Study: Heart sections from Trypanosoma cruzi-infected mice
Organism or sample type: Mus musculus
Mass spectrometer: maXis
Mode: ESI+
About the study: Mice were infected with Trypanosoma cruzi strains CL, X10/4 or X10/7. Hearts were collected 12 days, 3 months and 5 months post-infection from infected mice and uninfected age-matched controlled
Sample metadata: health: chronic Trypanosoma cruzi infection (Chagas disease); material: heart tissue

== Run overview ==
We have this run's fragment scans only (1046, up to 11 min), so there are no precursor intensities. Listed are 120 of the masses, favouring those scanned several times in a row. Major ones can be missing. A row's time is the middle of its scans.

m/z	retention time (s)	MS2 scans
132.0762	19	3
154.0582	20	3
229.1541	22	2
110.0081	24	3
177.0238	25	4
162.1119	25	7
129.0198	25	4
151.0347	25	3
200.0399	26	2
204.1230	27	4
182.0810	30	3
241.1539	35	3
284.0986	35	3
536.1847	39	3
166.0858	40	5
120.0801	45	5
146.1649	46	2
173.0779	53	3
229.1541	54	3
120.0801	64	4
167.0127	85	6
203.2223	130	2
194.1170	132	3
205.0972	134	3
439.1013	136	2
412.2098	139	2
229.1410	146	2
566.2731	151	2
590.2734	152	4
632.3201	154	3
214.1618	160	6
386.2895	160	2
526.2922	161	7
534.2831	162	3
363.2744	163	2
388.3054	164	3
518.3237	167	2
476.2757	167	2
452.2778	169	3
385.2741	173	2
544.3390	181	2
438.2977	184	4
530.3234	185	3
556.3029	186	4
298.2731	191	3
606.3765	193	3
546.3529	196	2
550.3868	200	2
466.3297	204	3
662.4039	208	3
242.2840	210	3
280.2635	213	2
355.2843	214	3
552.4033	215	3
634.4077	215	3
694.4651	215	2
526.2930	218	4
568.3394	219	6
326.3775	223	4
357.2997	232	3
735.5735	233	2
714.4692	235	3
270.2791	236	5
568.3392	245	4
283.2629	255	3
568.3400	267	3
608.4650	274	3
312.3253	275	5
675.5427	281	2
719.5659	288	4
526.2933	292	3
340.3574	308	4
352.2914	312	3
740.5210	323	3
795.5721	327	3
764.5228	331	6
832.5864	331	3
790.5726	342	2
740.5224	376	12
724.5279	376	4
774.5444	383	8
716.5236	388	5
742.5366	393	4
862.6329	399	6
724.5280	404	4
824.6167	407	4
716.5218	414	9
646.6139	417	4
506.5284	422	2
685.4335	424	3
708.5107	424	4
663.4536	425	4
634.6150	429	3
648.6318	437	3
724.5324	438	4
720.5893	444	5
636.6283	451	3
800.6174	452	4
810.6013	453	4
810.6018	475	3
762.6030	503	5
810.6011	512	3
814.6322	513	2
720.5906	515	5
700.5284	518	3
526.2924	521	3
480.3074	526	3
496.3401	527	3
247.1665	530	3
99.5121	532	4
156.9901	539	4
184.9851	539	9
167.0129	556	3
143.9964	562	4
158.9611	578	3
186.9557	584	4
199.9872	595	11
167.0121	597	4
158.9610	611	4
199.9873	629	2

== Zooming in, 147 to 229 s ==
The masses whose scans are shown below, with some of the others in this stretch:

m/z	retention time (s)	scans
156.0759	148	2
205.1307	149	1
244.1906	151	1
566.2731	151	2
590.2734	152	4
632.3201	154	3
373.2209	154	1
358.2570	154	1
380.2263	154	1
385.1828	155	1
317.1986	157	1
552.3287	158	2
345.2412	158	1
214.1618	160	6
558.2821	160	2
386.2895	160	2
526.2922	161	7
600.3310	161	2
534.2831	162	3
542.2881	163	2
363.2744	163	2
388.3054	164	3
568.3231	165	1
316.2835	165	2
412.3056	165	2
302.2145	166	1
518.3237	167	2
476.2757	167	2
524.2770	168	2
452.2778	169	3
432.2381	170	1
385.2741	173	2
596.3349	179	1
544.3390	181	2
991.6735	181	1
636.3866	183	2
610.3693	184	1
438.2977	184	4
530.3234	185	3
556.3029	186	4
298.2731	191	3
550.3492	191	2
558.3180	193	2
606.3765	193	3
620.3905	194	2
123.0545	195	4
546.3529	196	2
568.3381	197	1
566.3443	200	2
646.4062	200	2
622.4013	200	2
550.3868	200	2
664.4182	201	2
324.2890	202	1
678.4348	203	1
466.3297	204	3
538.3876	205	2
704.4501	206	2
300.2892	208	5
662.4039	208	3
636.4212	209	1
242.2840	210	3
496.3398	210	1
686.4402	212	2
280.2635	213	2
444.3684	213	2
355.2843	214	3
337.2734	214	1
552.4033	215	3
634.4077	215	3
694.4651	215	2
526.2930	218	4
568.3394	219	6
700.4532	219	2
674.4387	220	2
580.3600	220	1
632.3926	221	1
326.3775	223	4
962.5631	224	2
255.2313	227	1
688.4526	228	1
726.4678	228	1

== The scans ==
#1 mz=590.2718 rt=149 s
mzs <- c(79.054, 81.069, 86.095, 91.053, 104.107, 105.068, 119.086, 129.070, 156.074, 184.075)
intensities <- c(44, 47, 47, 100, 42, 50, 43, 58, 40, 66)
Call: Low-mass fragments fit 129.070 C10H9+, 104.107 C5H14NO+, 86.095 C5H12N+, 79.054 C6H7+. Formula candidates: C32H41NNaO8+ 0.13. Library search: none.

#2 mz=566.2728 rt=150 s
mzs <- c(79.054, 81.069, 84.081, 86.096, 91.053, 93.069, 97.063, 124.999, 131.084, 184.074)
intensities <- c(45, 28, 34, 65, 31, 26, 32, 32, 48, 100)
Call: Low-mass fragments fit 86.096 C5H12N+, 84.081 C5H10N+, 79.054 C6H7+. Formula: undetermined. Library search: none.

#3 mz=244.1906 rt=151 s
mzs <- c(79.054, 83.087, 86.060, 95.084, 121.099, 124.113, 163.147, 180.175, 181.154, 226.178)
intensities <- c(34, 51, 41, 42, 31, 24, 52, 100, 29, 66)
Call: Neutral losses: H2O to 226.178, CH2O2 + H2O to 180.175. Assigned product ions: 226.178 C13H24NO2+, 163.147 C12H19+. Likely formula C13H25NO3 ([M+H]+, ion C13H26NO3+).

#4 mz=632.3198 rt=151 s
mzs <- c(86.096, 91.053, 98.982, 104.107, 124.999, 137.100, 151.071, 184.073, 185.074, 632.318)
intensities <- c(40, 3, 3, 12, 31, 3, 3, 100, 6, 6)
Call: Low-mass fragments fit 104.107 C5H14NO+, 86.096 C5H12N+. Formula: undetermined. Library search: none.

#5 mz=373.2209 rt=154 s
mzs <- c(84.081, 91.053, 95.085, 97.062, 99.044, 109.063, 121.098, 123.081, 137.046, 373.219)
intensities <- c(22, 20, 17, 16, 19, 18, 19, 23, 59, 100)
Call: Low-mass fragments fit 123.081 C8H11O+, 95.085 C7H11+, 84.081 C5H10N+. Formula: undetermined. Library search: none.

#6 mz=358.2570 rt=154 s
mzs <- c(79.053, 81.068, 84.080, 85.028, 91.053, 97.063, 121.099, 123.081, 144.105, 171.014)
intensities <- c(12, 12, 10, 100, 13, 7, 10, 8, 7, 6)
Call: Peaks explained: 91.053 C7H7+, 85.028 C4H5O2+. Best ion formula, uncertain: C19H36NO5+. Confidence 0.71.

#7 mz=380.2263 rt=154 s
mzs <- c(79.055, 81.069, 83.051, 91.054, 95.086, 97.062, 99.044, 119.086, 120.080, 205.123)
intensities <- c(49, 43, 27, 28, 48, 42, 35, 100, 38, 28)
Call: Best ion formula, uncertain: C17H34NO8+. A better scan would help confirm this. Confidence 0.76.

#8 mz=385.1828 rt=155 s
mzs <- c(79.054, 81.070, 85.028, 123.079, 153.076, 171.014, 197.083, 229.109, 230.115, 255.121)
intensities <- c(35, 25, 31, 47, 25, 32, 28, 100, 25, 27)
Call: Best ion formula, uncertain: C17H30NaO8+. Another ion of the same compound would help confirm this. Confidence 0.60.

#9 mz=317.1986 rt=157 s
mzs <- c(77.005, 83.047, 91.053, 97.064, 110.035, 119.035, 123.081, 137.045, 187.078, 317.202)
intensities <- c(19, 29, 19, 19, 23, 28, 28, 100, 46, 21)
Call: Best ion formula, uncertain: C16H29O6+. Another ion of the same compound would help confirm this.

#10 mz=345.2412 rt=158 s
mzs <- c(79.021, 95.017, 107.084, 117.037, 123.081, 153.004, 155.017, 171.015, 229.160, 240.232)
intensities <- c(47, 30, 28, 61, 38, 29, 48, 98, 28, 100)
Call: Low-mass fragments fit 123.081 C8H11O+. Formula: undetermined. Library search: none.

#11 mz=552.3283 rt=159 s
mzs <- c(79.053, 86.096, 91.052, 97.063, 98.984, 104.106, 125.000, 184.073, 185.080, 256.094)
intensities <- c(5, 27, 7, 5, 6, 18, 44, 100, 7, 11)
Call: Fragment formulas: 104.106 C5H14NO+, 91.052 C7H7+, 86.096 C5H12N+. A weak lead: PC 18:1;O, C26H50NO9P, [M+H]+. Confidence 0.72.

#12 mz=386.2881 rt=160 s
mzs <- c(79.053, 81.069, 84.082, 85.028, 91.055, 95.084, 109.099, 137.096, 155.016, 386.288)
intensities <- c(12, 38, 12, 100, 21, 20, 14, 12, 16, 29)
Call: Likely formula C21H39NO5 ([M+H]+, ion C21H40NO5+). A better scan would help confirm this. Confidence 0.72.

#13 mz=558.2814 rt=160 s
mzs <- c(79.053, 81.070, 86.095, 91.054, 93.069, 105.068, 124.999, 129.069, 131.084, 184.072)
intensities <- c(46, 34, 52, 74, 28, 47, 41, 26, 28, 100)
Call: Low-mass fragments fit 129.069 C10H9+, 91.054 C7H7+, 86.095 C5H12N+, 81.070 C6H9+. Formula candidates: C27H45NO9P+ 0.26. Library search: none.

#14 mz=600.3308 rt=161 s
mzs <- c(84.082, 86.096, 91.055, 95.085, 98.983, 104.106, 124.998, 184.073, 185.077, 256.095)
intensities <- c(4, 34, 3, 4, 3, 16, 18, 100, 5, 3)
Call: Assigned ions: 104.106 C5H14NO+, 86.096 C5H12N+. Likely formula C30H50NO9P ([M+H]+, ion C30H51NO9P+). Confidence 0.70.

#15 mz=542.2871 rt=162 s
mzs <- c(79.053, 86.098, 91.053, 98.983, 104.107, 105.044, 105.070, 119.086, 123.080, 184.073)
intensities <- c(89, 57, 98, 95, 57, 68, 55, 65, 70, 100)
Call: Low-mass fragments fit 105.070 C8H9+, 104.107 C5H14NO+. Formula: undetermined. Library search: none.

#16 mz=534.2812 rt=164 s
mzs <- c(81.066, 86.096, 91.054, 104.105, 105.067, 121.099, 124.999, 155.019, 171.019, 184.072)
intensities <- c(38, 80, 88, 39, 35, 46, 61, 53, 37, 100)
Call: Low-mass fragments fit 104.105 C5H14NO+, 91.054 C7H7+, 86.096 C5H12N+. Formula: undetermined. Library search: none.

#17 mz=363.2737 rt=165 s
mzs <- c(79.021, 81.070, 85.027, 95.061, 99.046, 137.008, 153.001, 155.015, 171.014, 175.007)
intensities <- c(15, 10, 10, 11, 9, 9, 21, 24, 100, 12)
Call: Low-mass fragments fit 95.061 C5H7N2+, 81.070 C6H9+. Formula: undetermined. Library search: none.

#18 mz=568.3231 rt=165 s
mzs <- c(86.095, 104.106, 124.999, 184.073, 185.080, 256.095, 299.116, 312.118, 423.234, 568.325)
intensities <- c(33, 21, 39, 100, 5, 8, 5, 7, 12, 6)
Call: Fragment formulas: 423.234 C23H35O7+, 312.118 C11H23NO7P+, 104.106 C5H14NO+, 86.095 C5H12N+. A weak lead: PC 18:1;O2, C26H50NO10P, [M+H]+. Confidence 0.84.

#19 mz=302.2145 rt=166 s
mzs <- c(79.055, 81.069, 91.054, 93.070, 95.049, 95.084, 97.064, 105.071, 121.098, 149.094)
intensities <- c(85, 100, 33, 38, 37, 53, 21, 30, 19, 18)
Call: Low-mass fragments fit 93.070 C7H9+, 91.054 C7H7+, 79.055 C6H7+. Formula candidates: C16H32NO2S+ 0.39. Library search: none.

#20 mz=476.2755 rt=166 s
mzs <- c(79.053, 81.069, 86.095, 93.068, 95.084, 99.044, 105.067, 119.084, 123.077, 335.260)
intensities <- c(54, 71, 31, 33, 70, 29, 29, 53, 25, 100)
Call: Best ion formula, uncertain: C23H43NO7P+. A better scan would help confirm this. Confidence 0.72.

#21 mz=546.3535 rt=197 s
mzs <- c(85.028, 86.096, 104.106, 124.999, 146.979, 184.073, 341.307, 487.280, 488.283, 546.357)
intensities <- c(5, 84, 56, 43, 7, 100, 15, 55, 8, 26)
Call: Peaks explained: 487.280 C23H45NaO7P+, 104.106 C5H14NO+, 86.096 C5H12N+. Composition C26H54NNaO7P+; not identified further. Confidence 1.00.

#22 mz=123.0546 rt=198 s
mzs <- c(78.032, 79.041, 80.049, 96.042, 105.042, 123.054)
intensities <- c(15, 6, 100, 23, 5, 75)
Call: Peaks explained: 96.042 C5H6NO+, 80.049 C5H6N+. C6H6N2O, seen as [M+H]+; assigned to Nicotinamide, NC(=O)c1cccnc1. Confidence 0.90. Class: Pyridines and derivatives.
Structure candidates for C6H6N2O [M+H]+, most likely first:
- Nicotinamide, NC(=O)c1cccnc1 90%
- none of these 10%

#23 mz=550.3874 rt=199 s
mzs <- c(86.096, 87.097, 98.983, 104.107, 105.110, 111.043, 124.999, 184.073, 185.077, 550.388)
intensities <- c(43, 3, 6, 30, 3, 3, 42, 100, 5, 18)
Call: Fragment formulas: 104.107 C5H14NO+, 98.983 H4O4P+, 86.096 C5H12N+. Lipid: LPC 20:1 (C28H56NO7P, [M+H]+).

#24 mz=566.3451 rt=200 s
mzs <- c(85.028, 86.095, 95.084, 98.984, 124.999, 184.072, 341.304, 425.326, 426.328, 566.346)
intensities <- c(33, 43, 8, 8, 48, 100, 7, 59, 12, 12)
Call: Fragments: 425.326 C25H45O5+, 341.304 C21H41O3+, 98.984 H4O4P+, 95.084 C7H11+, 86.095 C5H12N+, 85.028 C4H5O2+. Composition C27H53NO9P+; not identified further. Confidence 0.95. Class: Glycerophospholipids.

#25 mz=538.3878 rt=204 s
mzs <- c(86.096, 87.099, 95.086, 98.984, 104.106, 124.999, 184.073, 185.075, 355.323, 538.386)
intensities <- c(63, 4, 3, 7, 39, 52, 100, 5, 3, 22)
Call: Peaks explained: 104.106 C5H14NO+, 98.984 H4O4P+, 86.096 C5H12N+. Level 3: LPC 19:0 | C27H56NO7P | [M+H]+.

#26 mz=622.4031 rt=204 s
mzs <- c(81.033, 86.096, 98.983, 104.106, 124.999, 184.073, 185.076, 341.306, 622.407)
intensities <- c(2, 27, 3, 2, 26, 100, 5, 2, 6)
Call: Likely formula C31H61NO9P ([M]+, ion C31H61NO9P+). Confidence 0.95. Class: Glycerophospholipids.

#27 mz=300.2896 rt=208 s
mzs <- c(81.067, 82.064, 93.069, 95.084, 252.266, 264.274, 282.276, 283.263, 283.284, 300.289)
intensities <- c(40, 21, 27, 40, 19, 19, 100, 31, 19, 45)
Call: Composition C18H38NO2+; not identified further. Confidence 1.00.

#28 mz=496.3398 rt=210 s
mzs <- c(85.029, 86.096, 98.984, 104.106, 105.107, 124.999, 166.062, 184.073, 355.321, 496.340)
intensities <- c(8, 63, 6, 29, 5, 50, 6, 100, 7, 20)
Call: Composition C24H51NO7P+; not identified further. A better scan would help confirm this. Confidence 0.97.

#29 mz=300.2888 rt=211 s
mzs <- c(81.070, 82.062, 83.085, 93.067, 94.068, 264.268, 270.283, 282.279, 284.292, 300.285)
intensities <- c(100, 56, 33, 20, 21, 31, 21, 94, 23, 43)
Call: Fragment formulas: 282.279 C18H36NO+, 264.268 C18H34N+, 83.085 C6H11+, 81.070 C6H9+. Composition C18H38NO2+; not identified further. Confidence 1.00.

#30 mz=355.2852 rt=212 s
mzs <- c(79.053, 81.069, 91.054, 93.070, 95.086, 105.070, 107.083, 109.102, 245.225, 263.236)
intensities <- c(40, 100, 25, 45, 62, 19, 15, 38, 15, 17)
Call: Assigned product ions: 95.086 C7H11+, 93.070 C7H9+, 81.069 C6H9+. Best ion formula, uncertain: C21H39O4+. Confidence 0.80.

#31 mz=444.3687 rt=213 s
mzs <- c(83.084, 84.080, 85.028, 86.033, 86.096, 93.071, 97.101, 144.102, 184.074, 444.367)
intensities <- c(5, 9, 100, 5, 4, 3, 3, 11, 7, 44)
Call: Fragment formulas: 144.102 C7H14NO2+, 85.028 C4H5O2+, 84.080 C5H10N+, 83.084 C6H11+. Fragments are those of a acylcarnitine. Mass fits CAR 18:0;O, C25H49NO5, as [M+H]+.

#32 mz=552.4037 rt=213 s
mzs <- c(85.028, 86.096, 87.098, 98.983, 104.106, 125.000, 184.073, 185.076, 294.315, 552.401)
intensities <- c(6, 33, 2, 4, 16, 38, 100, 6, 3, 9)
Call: Fragment formulas: 104.106 C5H14NO+, 86.096 C5H12N+, 85.028 C4H5O2+. Fragments are those of a lysophosphatidylcholine. Mass fits LPC 20:0, C28H58NO7P, as [M+H]+.

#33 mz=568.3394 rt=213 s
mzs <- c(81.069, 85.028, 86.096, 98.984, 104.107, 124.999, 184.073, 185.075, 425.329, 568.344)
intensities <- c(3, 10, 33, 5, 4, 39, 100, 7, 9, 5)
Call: Assigned ions: 104.107 C5H14NO+, 98.984 H4O4P+, 86.096 C5H12N+, 85.028 C4H5O2+. LPC 22:6, C30H50NO7P, [M+H]+; lysophosphatidylcholine by its class-specific fragments.

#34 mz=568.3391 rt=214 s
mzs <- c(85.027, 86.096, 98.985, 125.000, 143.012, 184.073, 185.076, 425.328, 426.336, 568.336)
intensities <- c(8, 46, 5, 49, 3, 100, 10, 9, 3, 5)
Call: Fragment formulas: 98.985 H4O4P+, 86.096 C5H12N+, 85.027 C4H5O2+. Level 3: LPC 22:6 | C30H50NO7P | [M+H]+.

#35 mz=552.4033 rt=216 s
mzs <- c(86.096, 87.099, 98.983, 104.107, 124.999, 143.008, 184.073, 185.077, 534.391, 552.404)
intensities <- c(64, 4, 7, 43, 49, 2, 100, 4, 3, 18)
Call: Assigned product ions: 104.107 C5H14NO+, 98.983 H4O4P+, 86.096 C5H12N+. Level 3: LPC 20:0 | C28H58NO7P | [M+H]+.

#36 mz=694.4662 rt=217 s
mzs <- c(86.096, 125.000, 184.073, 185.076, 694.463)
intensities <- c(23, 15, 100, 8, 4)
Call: Lipid PC 27:1;O2 (C35H69NO10P, [M]+); chains and positions are not fixed. Confidence 0.93.

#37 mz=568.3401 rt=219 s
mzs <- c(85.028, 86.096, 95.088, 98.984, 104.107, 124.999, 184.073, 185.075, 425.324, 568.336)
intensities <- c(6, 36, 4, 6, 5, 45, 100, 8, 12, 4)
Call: LPC 22:6, C30H50NO7P, [M+H]+; lysophosphatidylcholine by its class-specific fragments.

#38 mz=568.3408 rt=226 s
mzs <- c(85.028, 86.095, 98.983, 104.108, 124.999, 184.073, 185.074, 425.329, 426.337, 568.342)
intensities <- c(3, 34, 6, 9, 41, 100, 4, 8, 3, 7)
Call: Fragments: 104.108 C5H14NO+, 98.983 H4O4P+, 86.095 C5H12N+. [M+H]+ of LPC 22:6, C30H50NO7P (rule-based lipid annotation).

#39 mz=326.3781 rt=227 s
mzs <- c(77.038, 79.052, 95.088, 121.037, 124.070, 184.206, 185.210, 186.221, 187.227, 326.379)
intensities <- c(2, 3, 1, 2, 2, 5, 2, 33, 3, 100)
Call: Peaks explained: 186.221 C12H28N+, 184.206 C12H26N+. Didecyl-dimethylammonium, CCCCCCCCCC[N+](C)(C)CCCCCCCCCC or a close isomer (C22H48N, [M]+). Confidence 0.98. Class: Organonitrogen compounds.
Structure candidates for C22H48N [M]+, most likely first:
- Didecyl-dimethylammonium, CCCCCCCCCC[N+](C)(C)CCCCCCCCCC 33%
- none of these 67%

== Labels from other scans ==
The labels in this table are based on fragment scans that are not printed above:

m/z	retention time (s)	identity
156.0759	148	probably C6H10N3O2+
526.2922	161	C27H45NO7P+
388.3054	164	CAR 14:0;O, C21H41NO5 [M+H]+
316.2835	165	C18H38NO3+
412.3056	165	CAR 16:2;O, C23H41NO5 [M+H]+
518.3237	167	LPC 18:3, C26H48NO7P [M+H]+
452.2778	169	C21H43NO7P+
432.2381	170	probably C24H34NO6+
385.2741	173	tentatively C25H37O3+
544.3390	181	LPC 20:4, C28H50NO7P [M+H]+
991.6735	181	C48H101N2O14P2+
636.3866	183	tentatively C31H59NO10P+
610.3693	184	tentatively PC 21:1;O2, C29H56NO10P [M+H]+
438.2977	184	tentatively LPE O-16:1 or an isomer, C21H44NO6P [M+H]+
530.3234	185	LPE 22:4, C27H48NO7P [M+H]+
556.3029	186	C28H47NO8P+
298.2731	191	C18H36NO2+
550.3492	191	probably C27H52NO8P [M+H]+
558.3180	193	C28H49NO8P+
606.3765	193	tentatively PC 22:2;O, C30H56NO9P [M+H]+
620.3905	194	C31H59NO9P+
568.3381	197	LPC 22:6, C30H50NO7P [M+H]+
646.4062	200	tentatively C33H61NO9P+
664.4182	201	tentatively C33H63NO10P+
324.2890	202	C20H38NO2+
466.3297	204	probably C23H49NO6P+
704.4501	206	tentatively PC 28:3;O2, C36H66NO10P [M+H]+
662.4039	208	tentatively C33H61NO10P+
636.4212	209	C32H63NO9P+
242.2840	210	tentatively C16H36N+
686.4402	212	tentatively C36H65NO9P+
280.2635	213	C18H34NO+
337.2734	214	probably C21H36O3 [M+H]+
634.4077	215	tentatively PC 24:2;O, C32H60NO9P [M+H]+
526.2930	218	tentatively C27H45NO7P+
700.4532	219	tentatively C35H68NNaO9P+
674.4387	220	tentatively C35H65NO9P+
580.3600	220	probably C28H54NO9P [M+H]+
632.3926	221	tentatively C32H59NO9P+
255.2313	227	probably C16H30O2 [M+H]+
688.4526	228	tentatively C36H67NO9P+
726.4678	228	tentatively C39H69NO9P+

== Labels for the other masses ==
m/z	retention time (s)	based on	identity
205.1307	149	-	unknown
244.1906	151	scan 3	probably C13H25NO3 [M+H]+
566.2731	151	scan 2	unknown
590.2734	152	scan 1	unknown
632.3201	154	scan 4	unknown
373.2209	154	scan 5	unknown
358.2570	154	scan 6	tentatively C19H36NO5+
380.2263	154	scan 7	tentatively C17H34NO8+
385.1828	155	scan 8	tentatively C17H30NaO8+
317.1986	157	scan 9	tentatively C16H29O6+
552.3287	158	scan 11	tentatively PC 18:1;O, C26H50NO9P [M+H]+
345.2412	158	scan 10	unknown
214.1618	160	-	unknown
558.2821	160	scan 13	unknown
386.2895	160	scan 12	probably C21H39NO5 [M+H]+
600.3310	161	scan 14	probably C30H50NO9P [M+H]+
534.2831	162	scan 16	unknown
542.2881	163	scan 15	unknown
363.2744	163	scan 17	unknown
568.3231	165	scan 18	tentatively PC 18:1;O2, C26H50NO10P [M+H]+
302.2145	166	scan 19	unknown
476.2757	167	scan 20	tentatively C23H43NO7P+
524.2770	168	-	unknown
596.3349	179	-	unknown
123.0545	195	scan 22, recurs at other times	Nicotinamide, C6H6N2O [M+H]+ (perhaps background, or a peak's tail)
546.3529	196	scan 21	C26H54NNaO7P+
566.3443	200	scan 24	C27H53NO9P+
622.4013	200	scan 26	probably C31H61NO9P [M]+
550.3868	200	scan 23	LPC 20:1, C28H56NO7P [M+H]+
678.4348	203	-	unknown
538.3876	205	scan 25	LPC 19:0, C27H56NO7P [M+H]+
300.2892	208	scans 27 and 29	C18H38NO2+
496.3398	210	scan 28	probably C24H51NO7P+
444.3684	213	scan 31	CAR 18:0;O, C25H49NO5 [M+H]+
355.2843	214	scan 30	tentatively C21H39O4+
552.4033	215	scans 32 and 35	LPC 20:0, C28H58NO7P [M+H]+
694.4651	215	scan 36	PC 27:1;O2, C35H69NO10P [M]+
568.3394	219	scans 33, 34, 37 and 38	LPC 22:6, C30H50NO7P [M+H]+
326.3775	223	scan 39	Didecyl-dimethylammonium or an isomer, C22H48N [M]+, usually a lab contaminant
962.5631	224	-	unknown